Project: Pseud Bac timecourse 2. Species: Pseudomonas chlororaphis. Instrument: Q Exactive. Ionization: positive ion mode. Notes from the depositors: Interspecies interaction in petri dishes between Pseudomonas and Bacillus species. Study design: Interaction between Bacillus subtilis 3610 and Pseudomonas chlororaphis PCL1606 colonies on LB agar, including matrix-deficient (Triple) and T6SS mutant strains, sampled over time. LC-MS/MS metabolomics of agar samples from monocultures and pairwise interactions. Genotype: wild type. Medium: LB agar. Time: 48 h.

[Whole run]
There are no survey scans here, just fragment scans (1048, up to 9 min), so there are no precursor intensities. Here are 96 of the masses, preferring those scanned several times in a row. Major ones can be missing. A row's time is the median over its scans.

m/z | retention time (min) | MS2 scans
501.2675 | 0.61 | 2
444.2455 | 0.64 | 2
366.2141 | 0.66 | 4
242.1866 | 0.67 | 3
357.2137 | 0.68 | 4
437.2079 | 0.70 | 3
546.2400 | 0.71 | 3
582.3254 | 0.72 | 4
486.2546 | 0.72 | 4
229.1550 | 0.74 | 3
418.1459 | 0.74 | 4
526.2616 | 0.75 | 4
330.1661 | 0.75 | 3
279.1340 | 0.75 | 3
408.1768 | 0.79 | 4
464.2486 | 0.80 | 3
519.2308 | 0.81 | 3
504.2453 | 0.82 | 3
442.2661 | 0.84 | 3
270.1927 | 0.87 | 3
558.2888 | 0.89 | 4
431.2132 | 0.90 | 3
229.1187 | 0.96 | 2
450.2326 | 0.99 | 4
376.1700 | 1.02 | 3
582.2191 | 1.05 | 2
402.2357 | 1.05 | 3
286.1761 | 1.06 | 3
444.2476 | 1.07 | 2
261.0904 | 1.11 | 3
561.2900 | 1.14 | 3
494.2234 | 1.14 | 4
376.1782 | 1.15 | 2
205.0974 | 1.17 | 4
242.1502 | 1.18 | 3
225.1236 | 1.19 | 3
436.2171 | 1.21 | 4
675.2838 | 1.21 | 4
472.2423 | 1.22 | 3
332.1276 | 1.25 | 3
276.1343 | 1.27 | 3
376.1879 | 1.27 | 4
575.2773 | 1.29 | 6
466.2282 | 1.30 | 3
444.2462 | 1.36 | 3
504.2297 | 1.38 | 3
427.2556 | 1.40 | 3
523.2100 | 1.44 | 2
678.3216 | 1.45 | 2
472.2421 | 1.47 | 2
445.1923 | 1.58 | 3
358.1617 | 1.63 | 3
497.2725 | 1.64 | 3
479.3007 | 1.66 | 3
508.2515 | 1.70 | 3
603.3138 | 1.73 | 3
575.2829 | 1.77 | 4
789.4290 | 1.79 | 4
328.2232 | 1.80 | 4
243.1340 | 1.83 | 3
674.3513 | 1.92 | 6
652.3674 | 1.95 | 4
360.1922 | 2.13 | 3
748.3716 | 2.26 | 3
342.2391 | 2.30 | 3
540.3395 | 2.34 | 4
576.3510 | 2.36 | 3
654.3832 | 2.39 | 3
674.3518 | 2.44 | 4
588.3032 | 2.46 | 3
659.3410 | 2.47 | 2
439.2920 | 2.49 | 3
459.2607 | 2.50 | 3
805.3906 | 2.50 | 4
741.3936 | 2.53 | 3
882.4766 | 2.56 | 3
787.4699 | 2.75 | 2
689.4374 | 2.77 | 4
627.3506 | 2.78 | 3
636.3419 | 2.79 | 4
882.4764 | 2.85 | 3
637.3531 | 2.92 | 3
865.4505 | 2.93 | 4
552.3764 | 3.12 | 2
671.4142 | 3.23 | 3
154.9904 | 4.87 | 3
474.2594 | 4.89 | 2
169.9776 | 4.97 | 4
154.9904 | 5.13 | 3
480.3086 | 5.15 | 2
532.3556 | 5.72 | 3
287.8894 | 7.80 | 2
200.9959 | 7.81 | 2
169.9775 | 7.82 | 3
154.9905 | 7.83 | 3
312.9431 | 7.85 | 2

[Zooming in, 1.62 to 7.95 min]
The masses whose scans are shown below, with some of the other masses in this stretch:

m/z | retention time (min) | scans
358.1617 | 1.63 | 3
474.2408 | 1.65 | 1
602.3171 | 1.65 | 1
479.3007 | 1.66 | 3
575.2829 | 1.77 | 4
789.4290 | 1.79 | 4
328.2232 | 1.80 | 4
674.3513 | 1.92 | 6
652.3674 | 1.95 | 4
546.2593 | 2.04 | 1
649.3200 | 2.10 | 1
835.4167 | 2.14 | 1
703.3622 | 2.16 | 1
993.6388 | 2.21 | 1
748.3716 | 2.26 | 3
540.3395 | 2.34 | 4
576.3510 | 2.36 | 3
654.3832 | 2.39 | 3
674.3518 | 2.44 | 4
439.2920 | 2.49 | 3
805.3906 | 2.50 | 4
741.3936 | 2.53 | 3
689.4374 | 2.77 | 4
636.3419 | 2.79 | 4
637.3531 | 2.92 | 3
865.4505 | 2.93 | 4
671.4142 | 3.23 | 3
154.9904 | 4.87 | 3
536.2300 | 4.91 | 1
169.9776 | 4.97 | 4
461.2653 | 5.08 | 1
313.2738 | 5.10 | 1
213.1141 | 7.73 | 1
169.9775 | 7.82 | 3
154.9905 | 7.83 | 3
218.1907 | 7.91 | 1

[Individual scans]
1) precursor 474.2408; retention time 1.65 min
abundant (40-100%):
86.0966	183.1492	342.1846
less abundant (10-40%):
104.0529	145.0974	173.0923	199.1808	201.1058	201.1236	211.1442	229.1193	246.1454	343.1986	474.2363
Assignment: Fragments with one fitting formula: 173.0923 C7H13N2O3+, 145.0974 C6H13N2O2+, 86.0966 C5H12N+. Tentative formulas, best first: C20H36N5O6S+ 0.10. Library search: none.

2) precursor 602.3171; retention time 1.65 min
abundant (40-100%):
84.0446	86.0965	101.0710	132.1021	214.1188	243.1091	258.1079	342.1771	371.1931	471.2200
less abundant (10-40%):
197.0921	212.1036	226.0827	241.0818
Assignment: Fragments with one fitting formula: 132.1021 C6H14NO2+, 101.0710 C4H9N2O+, 86.0965 C5H12N+, 84.0446 C4H6NO+. No formula scored well. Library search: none.

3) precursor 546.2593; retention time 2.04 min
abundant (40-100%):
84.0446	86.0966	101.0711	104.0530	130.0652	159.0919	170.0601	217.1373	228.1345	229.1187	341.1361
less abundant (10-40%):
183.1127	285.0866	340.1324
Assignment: Ion C23H40N5O8S+, likely [M+H]+ of C23H39N5O8S; structure open. A better scan would help confirm this. Confidence 0.93.
Structure candidates for C23H39N5O8S [M+H]+, most likely first:
  0.10 CSCCC(NC(=O)C1CCCN1C(=O)C(N)CCC(=O)O)C(=O)NC(CC(C)C)C(=O)NCC(=O)O (in silico)
  0.04 CCC(C)C(NC(=O)C(CCSC)NC(=O)C1CCCN1C(=O)C(N)CCC(=O)O)C(=O)NCC(=O)O (in silico)
  0.86 something else
Peak assignments:
  m/z 84.0446 C4H6NO+
  m/z 86.0966 C5H12N+
  m/z 101.0711 C4H9N2O+
  m/z 104.0530 C4H10NS+
  m/z 130.0652 C9H8N+
  m/z 159.0919 C10H11N2+
  m/z 183.1127 C9H15N2O2+
  m/z 217.1373 C10H21N2OS+
  m/z 228.1345 C10H18N3O3+
  m/z 229.1187 C10H17N2O4+
  m/z 340.1324 C15H22N3O4S+

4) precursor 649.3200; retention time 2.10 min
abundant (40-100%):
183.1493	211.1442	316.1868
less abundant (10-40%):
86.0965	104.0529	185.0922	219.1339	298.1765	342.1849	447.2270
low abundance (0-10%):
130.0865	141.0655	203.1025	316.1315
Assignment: Ion C27H49N6O10S+, likely [M+H]+ of C27H48N6O10S; structure open. Confidence 0.86. Likely class: Carboxylic acids and derivatives.
Peak assignments:
  m/z 86.0965 C5H12N+
  m/z 104.0529 C4H10NS+
  m/z 130.0865 C6H12NO2+
  m/z 141.0655 C6H9N2O2+
  m/z 183.1493 C10H19N2O+
  m/z 185.0922 C8H13N2O3+
  m/z 203.1025 C8H15N2O4+
  m/z 211.1442 C11H19N2O2+
  m/z 219.1339 C9H19N2O4+
  m/z 298.1765 C14H24N3O4+
  m/z 316.1868 C14H26N3O5+

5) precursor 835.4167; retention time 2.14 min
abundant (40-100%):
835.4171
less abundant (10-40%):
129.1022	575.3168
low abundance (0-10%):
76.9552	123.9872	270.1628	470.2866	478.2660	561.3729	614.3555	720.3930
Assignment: Ion C36H60N8NaO13+, likely [M+Na]+ of C36H60N8O13; structure open. This ion alone may not settle the call. Confidence 0.89.
Peak assignments:
  m/z 123.9872 CH2NO6+
  m/z 129.1022 C6H13N2O+
  m/z 270.1628 C18H22O2+•
  m/z 835.4171 C36H60N8NaO13+ precursor

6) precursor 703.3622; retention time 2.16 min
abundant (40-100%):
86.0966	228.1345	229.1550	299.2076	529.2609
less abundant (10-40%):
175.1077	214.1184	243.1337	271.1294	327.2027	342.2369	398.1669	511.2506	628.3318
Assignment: Mass differences fit C2H5NO2 to 628.3318. Fragments with one fitting formula: 86.0966 C5H12N+. No formula scored well. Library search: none.

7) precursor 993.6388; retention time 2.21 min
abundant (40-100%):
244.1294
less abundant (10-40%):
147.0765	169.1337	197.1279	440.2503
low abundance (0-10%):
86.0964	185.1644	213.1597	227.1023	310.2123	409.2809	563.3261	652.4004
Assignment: Fragments with one fitting formula: 169.1337 C9H17N2O+, 147.0765 C5H11N2O3+. No formula scored well. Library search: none.

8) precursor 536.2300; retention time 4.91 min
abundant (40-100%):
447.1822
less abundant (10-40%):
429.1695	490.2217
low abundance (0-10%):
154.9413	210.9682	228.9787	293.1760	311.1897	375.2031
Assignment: Tentative formulas, best first: C25H39NNaO8S+ 0.16. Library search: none.

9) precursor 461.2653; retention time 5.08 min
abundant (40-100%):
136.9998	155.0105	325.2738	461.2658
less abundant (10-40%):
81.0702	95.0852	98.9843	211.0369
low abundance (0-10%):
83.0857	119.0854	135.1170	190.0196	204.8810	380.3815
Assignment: Tentative composition C23H42O7P+. This ion alone may not settle the call. Confidence 0.54.
Peak assignments:
  m/z 81.0702 C6H9+
  m/z 83.0857 C6H11+
  m/z 95.0852 C7H11+
  m/z 98.9843 H4O4P+
  m/z 119.0854 C9H11+
  m/z 135.1170 C10H15+
  m/z 136.9998 C3H6O4P+
  m/z 155.0105 C3H8O5P+
  m/z 211.0369 C6H12O6P+
  m/z 325.2738 C20H37O3+ (loss of C3H5O4P)
  m/z 461.2658 C23H42O7P+ precursor

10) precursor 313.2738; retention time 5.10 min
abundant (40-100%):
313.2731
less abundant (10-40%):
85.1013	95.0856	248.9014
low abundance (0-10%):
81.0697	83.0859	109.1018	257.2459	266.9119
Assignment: Probably MG 16:0, C19H38O4, as [M+H-H2O]+. Confidence 0.71.
Peak assignments:
  m/z 81.0697 C6H9+
  m/z 83.0859 C6H11+
  m/z 85.1013 C6H13+
  m/z 95.0856 C7H11+
  m/z 109.1018 C8H13+
  m/z 313.2731 C19H37O3+ precursor

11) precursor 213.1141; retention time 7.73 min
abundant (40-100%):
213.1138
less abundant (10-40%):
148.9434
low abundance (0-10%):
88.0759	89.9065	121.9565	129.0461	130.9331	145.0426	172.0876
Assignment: Tentative composition C12H13N4+. This ion alone may not settle the call.

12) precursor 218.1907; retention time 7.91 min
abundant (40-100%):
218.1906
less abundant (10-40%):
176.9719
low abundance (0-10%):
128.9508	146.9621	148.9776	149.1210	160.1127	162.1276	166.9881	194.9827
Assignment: Mass differences fit C4H8 to 162.1276. Fragments with one fitting formula: 162.1276 C11H16N+, 160.1127 C11H14N+. No formula scored well. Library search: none.

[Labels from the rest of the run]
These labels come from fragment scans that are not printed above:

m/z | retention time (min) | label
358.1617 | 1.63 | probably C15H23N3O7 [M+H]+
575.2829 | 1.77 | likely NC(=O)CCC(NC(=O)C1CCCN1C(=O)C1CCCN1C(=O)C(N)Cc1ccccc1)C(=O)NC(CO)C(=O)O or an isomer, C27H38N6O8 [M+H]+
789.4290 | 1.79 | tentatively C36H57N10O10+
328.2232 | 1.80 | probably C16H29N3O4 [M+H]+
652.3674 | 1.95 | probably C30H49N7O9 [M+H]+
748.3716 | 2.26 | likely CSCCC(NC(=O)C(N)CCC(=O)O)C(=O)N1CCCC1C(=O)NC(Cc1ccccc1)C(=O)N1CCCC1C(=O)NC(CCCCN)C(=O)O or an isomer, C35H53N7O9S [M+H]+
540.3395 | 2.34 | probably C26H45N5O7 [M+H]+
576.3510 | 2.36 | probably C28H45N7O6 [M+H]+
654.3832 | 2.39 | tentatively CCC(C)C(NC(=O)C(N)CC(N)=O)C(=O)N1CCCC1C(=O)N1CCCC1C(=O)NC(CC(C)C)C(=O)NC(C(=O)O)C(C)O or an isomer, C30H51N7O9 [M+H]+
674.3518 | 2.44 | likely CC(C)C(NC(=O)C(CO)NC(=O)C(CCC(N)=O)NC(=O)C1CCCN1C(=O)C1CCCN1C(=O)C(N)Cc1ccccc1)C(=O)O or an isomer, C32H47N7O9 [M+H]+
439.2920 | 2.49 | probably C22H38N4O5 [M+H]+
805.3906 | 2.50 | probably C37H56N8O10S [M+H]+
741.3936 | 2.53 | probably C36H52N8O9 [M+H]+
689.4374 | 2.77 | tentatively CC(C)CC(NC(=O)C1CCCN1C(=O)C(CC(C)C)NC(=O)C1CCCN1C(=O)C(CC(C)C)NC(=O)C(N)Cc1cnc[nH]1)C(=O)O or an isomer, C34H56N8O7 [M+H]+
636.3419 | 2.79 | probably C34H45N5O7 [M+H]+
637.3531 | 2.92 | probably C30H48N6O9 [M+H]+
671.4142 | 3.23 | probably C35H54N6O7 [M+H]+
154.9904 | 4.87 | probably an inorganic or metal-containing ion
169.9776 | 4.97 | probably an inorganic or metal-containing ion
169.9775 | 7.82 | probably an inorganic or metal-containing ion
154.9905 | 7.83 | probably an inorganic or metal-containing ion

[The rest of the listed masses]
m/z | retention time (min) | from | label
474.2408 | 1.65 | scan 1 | unlabelled
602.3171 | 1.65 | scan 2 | unlabelled
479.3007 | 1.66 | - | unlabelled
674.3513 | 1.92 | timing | probably [M+Na]+ of the molecule that gives 652.3674 (C30H49N7O9)
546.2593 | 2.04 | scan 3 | probably C23H39N5O8S [M+H]+
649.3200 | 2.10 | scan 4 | probably C27H48N6O10S [M+H]+
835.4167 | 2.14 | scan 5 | probably C36H60N8O13 [M+Na]+
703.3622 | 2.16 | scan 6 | unlabelled
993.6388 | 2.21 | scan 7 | unlabelled
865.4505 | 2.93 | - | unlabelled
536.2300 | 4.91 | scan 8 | unlabelled
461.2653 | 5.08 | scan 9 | tentatively C23H42O7P+
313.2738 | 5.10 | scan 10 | likely MG 16:0, C19H38O4 [M+H-H2O]+
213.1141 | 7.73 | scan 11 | tentatively C12H13N4+
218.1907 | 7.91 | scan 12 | unlabelled

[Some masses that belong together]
- At 1.95 min, 2 masses probably come from one molecule, C30H49N7O9: 652.3674 [M+H]+ and 674.3513 [M+Na]+.